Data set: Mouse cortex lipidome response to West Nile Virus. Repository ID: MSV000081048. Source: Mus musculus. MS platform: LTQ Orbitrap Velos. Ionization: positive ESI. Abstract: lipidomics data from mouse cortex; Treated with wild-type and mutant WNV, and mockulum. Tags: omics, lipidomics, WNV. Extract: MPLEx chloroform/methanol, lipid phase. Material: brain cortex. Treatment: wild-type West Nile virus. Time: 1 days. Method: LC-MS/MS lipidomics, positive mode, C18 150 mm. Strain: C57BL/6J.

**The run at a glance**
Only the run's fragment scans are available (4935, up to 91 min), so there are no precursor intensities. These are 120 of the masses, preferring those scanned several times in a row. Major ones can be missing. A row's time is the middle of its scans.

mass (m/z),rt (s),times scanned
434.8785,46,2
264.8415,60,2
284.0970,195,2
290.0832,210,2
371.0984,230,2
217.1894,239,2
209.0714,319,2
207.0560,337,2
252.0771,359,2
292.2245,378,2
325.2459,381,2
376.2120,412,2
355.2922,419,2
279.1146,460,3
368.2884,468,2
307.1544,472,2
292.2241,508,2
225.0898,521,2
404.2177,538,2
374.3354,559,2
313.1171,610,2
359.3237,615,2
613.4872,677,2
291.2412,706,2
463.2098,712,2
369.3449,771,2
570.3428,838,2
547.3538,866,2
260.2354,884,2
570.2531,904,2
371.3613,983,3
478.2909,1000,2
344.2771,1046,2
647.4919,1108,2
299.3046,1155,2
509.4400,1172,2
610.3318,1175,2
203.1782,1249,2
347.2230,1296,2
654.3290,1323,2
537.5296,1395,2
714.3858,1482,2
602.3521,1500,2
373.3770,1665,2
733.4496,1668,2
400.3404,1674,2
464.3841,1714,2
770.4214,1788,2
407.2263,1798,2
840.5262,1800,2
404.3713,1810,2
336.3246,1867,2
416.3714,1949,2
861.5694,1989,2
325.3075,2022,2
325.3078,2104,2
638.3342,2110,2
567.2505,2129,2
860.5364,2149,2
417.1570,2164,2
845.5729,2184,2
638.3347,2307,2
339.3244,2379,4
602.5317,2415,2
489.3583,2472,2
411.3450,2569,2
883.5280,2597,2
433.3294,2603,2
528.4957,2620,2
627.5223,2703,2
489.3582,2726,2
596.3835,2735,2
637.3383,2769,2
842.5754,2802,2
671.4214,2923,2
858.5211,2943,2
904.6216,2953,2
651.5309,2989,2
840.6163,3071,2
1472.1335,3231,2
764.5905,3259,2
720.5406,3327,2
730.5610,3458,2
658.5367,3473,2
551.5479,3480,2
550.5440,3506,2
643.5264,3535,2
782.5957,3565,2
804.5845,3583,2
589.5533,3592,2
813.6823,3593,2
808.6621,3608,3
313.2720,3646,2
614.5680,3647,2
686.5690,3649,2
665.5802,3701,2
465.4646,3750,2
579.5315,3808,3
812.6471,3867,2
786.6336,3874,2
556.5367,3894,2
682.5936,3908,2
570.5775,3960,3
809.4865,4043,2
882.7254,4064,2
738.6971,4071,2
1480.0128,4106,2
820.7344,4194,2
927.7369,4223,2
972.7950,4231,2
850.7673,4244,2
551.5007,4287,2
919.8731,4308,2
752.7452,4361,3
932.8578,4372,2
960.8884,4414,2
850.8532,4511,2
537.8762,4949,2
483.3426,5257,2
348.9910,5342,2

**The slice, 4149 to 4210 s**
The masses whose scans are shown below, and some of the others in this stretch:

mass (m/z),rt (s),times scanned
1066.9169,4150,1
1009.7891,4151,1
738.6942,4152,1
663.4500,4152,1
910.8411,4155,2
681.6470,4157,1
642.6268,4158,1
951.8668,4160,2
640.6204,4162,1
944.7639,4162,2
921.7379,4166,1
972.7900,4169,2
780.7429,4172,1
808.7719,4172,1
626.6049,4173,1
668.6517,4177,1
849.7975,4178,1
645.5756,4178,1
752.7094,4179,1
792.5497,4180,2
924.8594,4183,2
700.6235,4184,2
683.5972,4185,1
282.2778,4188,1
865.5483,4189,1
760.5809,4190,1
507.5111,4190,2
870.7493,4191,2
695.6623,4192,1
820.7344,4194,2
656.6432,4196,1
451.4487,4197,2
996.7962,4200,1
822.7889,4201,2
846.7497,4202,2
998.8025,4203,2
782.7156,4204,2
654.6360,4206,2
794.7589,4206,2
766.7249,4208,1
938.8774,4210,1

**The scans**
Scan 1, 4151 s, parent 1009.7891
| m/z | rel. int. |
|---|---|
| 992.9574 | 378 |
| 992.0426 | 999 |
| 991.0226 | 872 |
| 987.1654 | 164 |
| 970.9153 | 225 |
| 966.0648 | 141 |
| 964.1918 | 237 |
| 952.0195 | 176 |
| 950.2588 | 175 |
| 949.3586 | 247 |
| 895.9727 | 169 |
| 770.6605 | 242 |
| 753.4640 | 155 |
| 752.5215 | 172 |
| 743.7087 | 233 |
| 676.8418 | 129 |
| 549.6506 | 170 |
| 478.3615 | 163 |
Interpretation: Best ion formula, uncertain: C65H105N2O6+. Another ion of the same compound would help confirm this.

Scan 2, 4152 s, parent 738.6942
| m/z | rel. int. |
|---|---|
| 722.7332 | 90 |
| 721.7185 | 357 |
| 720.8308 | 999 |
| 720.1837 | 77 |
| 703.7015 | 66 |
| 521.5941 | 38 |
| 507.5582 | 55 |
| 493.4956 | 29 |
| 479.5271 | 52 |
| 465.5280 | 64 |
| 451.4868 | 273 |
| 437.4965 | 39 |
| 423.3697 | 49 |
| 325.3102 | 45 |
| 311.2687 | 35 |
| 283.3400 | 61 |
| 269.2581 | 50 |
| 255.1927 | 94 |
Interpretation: Fragment formulas: 451.4868 C31H63O+, 325.3102 C21H41O2+. Best ion formula, uncertain: C46H92NO5+. Much of the strong signal is not assigned to this ion.

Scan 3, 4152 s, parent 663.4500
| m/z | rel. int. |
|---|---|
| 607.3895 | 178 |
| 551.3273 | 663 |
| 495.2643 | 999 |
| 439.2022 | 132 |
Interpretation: Peaks explained: 607.3895 C38H56O4P+, 551.3273 C34H48O4P+, 495.2643 C30H40O4P+. Likely Tris(2,4-di-tert-butylphenyl)phosphate, CC(C)(C)c1ccc(OP(=O)(Oc2ccc(C(C)(C)C)cc2C(C)(C)C)Oc2ccc(C(C)(C)C)cc2C(C)(C)C)c(C(C)(C)C)c1 (C42H63O4P, [M+H]+). (p = 0.80). Likely class: Organic phosphoric acids and derivatives.
Chance of each structure for C42H63O4P [M+H]+:
Tris(2,4-di-tert-butylphenyl)phosphate, CC(C)(C)c1ccc(OP(=O)(Oc2ccc(C(C)(C)C)cc2C(C)(C)C)Oc2ccc(C(C)(C)C)cc2C(C)(C)C)c(C(C)(C)C)c1, p=0.80
tris(3,5-ditert-butylphenyl) phosphate, CC(C)(C)c1cc(OP(=O)(Oc2cc(C(C)(C)C)cc(C(C)(C)C)c2)Oc2cc(C(C)(C)C)cc(C(C)(C)C)c2)cc(C(C)(C)C)c1, p=0.04
not listed, p=0.16

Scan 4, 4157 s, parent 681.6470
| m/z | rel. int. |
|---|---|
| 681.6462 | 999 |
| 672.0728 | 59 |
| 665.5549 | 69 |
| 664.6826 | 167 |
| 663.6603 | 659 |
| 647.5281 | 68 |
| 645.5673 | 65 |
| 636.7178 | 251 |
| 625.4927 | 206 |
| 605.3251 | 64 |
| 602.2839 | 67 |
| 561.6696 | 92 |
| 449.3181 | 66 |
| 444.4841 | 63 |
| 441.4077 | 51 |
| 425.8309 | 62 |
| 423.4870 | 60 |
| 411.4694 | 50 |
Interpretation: Best ion formula, uncertain: C42H85N2O4+. This scan alone may not settle the call. Much of the strong signal is not assigned to this ion.

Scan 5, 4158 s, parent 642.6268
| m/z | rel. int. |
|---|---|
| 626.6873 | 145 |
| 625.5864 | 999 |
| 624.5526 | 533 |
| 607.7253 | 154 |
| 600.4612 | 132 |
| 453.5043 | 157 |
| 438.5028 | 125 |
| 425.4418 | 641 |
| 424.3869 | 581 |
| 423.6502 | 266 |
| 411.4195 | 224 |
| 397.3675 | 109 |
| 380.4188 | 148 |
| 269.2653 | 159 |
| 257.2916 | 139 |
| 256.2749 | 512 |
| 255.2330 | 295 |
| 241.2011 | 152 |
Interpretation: Best ion formula, uncertain: C40H82NO4+. The selected precursor is its M+2 isotope peak.

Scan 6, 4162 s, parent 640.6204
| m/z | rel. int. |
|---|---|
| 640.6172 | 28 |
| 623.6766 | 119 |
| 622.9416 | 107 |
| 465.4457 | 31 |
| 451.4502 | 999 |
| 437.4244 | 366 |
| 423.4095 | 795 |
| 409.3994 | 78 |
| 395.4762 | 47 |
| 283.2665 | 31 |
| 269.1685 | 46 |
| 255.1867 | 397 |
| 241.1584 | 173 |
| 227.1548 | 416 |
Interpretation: Best ion formula, uncertain: C40H82NO4+.

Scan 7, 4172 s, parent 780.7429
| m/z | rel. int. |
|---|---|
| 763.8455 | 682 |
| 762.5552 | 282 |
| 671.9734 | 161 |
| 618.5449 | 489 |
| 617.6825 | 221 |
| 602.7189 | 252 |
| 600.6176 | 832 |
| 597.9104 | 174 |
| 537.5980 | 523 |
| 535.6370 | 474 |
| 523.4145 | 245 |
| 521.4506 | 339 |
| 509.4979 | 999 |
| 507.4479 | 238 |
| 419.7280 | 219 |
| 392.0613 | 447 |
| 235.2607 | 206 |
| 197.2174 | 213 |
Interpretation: Best ion formula, uncertain: C49H98NO5+. This scan alone may not settle the call.

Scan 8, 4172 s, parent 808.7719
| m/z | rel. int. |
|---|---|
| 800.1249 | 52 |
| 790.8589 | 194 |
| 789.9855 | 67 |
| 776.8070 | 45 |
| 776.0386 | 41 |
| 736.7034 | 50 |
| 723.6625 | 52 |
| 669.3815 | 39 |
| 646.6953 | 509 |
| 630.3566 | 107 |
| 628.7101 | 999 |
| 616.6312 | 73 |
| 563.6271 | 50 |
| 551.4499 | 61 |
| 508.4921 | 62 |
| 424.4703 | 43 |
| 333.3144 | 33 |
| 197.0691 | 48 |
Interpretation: Best ion formula, uncertain: C51H102NO5+. This scan alone may not settle the call.

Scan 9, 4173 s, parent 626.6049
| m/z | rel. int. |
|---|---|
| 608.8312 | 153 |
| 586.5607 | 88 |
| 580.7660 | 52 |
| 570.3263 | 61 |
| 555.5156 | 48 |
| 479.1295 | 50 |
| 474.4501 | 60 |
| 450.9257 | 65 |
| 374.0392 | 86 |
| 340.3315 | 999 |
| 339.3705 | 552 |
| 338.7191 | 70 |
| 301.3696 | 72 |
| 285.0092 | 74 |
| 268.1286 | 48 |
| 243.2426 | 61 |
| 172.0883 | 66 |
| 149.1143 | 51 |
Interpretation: Best ion formula, uncertain: C39H80NO4+. (p = 0.53)

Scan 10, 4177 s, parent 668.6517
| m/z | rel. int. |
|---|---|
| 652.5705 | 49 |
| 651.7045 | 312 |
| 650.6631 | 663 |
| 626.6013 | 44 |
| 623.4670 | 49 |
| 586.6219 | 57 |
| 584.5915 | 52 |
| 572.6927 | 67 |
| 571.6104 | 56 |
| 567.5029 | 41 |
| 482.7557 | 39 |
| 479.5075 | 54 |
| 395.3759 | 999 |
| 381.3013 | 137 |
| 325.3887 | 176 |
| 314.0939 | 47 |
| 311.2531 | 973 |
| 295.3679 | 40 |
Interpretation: Best ion formula, uncertain: C42H86NO4+.

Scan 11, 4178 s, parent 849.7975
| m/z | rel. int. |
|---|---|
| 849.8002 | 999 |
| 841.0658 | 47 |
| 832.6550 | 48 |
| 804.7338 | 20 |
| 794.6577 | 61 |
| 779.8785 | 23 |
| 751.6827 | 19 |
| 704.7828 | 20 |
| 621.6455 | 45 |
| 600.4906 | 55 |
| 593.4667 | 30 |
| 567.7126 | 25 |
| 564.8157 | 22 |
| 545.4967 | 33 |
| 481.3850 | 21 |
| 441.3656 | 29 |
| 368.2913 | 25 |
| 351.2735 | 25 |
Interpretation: Best ion formula, uncertain: C53H105N2O5+. This scan alone may not settle the call.

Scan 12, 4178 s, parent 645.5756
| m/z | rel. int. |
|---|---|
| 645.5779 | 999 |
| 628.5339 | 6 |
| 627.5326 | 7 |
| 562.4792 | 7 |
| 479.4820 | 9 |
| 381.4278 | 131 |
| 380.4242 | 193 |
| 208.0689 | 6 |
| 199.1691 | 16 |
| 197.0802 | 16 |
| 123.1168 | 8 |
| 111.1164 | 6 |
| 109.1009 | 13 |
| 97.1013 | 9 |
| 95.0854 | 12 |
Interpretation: Best ion formula, uncertain: C40H78NaO4+. Another ion of the same compound would help confirm this.

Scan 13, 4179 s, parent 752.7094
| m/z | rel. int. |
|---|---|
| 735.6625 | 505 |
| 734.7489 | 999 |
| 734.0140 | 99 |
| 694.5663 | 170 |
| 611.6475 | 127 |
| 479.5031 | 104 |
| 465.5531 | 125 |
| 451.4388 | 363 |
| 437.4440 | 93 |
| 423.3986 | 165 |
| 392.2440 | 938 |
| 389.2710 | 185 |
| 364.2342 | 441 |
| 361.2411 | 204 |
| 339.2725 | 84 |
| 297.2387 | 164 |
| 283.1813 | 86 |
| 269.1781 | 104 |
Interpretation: Best ion formula, uncertain: C47H94NO5+. This scan alone may not settle the call. Much of the strong signal is not assigned to this ion.

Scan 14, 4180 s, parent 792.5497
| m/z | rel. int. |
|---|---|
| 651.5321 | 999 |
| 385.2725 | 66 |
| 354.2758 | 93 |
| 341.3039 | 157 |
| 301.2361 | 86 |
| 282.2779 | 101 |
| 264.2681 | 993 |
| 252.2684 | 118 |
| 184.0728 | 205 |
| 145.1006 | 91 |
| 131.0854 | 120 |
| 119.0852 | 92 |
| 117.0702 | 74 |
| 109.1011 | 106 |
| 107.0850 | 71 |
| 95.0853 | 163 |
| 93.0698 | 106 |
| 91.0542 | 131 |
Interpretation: Assigned ions: 264.2681 C18H34N+, 184.0728 C5H15NO4P+. Ion formula C45H79NO8P+; adduct and structure open. (p = 1.00) Likely class: Glycerophospholipids.

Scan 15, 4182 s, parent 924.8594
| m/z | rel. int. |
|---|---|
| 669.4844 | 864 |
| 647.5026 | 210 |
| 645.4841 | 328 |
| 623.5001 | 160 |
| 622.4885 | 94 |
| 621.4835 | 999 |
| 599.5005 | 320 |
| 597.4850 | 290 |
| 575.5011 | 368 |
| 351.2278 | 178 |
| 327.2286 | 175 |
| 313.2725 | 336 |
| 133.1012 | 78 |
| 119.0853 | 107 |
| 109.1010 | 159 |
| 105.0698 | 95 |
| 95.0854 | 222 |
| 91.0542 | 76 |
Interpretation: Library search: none. Formula: undetermined. Small ions: 133.1012 C10H13+, 119.0853 C9H11+, 109.1010 C8H13+, 105.0698 C8H9+, 95.0854 C7H11+.

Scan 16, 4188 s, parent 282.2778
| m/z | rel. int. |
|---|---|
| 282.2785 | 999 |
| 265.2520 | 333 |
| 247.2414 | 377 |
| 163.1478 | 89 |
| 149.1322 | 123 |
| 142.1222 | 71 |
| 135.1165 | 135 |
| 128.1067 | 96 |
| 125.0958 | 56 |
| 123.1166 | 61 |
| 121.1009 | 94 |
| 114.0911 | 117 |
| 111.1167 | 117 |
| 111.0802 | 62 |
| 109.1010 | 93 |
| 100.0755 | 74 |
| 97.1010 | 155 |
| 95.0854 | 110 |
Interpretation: Assigned product ions: 265.2520 C18H33O+, 247.2414 C18H31+. A weak lead: FA 18:1 amide, C18H35NO, [M+H]+. (p = 0.53)

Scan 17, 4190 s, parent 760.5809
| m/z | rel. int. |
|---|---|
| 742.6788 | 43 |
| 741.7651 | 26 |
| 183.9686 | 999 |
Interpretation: Ion formula C42H83NO8P+; adduct and structure open. This scan alone may not settle the call. Much of the strong signal is not assigned to this ion.

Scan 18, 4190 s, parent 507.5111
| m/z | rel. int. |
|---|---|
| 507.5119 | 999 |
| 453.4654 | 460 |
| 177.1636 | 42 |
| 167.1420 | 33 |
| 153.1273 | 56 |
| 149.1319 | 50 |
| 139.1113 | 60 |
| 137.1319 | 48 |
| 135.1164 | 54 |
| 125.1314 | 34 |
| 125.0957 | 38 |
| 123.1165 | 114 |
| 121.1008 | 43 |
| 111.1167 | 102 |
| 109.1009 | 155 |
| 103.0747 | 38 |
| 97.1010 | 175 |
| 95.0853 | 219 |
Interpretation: Assigned product ions: 453.4654 C30H61O2+, 123.1165 C9H15+, 111.1167 C8H15+, 109.1009 C8H13+, 97.1010 C7H13+, 95.0853 C7H11+. Best ion formula, uncertain: C34H67O2+. (p = 0.52)

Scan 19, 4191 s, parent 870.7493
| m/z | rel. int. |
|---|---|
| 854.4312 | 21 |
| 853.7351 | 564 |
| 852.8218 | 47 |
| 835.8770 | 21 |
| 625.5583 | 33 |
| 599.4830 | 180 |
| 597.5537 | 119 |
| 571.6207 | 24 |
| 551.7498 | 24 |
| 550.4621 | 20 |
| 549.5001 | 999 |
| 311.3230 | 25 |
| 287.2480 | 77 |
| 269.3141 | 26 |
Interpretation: Best ion formula, uncertain: C55H100NO6+.

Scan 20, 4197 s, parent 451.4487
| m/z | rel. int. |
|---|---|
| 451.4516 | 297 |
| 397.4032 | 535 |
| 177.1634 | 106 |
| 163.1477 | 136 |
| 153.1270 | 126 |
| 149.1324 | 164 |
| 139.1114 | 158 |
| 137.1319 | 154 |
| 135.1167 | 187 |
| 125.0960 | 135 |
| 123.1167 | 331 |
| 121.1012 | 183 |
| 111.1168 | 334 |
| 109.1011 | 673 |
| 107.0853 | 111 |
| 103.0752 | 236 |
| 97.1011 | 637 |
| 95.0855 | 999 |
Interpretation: Fragments: 109.1011 C8H13+, 95.0855 C7H11+. Formula only (level 4): ion C30H59O2+; adduct uncertain.

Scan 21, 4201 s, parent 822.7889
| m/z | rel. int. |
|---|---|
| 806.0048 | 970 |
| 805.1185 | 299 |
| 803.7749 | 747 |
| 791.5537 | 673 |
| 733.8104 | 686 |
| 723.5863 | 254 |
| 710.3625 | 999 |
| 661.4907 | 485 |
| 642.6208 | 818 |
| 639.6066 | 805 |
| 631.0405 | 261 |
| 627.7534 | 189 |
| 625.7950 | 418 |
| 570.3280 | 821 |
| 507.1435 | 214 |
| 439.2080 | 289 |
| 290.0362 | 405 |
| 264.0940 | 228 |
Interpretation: Best ion formula, uncertain: C52H104NO5+. This scan alone may not settle the call.

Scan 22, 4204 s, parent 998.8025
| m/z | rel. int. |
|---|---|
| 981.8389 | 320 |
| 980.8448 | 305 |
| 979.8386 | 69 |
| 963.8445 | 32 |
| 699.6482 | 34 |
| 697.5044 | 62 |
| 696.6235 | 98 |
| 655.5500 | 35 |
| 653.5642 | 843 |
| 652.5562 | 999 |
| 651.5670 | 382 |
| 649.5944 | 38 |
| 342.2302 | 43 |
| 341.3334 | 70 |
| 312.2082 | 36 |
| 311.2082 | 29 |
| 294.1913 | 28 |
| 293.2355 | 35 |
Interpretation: Best ion formula, uncertain: C65H106NO6+.

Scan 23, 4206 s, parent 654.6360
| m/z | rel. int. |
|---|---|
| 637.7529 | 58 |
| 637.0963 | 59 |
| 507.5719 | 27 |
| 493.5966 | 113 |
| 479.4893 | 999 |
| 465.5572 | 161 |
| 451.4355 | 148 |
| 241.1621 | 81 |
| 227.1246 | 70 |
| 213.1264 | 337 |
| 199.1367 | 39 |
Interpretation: Best ion formula, uncertain: C41H84NO4+. This scan alone may not settle the call.

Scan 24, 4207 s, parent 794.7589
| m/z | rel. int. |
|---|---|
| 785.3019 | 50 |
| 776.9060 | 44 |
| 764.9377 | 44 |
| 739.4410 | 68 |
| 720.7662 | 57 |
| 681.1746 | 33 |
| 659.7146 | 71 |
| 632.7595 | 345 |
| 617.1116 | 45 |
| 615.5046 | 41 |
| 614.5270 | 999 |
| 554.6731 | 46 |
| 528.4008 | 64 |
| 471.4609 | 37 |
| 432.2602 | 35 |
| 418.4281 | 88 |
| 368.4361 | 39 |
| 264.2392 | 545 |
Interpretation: Best ion formula, uncertain: C50H100NO5+. This scan alone may not settle the call.

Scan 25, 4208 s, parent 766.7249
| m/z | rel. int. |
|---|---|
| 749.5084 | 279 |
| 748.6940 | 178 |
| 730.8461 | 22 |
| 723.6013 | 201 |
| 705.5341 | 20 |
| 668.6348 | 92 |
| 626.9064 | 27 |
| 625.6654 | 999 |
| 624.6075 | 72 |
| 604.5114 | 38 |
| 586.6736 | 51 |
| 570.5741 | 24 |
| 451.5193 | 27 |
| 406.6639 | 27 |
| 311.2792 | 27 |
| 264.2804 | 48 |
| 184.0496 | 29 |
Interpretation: Peaks explained: 668.6348 C45H82NO2+, 625.6654 C45H85+. Best ion formula, uncertain: C48H96NO5+. (p = 0.53).
Chance of each structure for C48H95NO5 [M+H]+:
CCCCCCCCC(CCCCCC)C(=O)OCCCCCCN(CCCCO)CCCCCCOC(=O)C(CCCCCC)CCCCCCCC, p=0.14
not listed, p=0.86

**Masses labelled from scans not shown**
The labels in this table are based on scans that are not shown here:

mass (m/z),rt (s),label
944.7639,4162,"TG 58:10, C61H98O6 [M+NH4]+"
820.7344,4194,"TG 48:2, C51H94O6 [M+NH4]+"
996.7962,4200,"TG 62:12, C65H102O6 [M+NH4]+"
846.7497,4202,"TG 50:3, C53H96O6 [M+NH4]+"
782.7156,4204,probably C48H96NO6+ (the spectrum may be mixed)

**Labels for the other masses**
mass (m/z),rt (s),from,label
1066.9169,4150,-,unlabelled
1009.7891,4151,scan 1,tentatively C65H105N2O6+
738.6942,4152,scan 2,tentatively C46H92NO5+ (the spectrum may be mixed)
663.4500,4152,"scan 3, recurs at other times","likely Tris(2,4-di-tert-butylphenyl)phosphate, C42H63O4P [M+H]+, usually a lab contaminant (perhaps background, or a peak's tail)"
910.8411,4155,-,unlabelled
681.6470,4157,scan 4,tentatively C42H85N2O4+ (the spectrum may be mixed)
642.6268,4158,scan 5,perhaps an isotope peak of C40H82NO4+
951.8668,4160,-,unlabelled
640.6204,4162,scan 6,tentatively C40H82NO4+
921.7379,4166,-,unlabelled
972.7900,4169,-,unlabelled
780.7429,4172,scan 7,tentatively C49H98NO5+
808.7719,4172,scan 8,tentatively C51H102NO5+
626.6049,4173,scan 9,tentatively C39H80NO4+
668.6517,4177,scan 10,tentatively C42H86NO4+
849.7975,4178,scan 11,tentatively C53H105N2O5+
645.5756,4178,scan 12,tentatively C40H78NaO4+
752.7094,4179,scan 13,tentatively C47H94NO5+ (the spectrum may be mixed)
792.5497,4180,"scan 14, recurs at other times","C45H79NO8P+ (perhaps background, or a peak's tail)"
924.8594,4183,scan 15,unlabelled
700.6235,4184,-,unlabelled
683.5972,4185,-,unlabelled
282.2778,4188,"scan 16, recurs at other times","tentatively FA 18:1 amide, C18H35NO [M+H]+, usually a lab contaminant (perhaps background, or a peak's tail)"
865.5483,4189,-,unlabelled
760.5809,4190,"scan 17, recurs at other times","probably C42H83NO8P+ (the spectrum may be mixed) (perhaps background, or a peak's tail)"
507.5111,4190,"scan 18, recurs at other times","tentatively C34H67O2+ (perhaps background, or a peak's tail)"
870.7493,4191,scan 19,tentatively C55H100NO6+
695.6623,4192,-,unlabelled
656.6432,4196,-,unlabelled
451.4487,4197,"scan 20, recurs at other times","C30H59O2+ (perhaps background, or a peak's tail)"
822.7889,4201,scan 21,tentatively C52H104NO5+
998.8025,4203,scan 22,perhaps an isotope peak of C65H106NO6+
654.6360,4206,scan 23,tentatively C41H84NO4+
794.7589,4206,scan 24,tentatively C50H100NO5+
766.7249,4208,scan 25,tentatively C48H96NO5+
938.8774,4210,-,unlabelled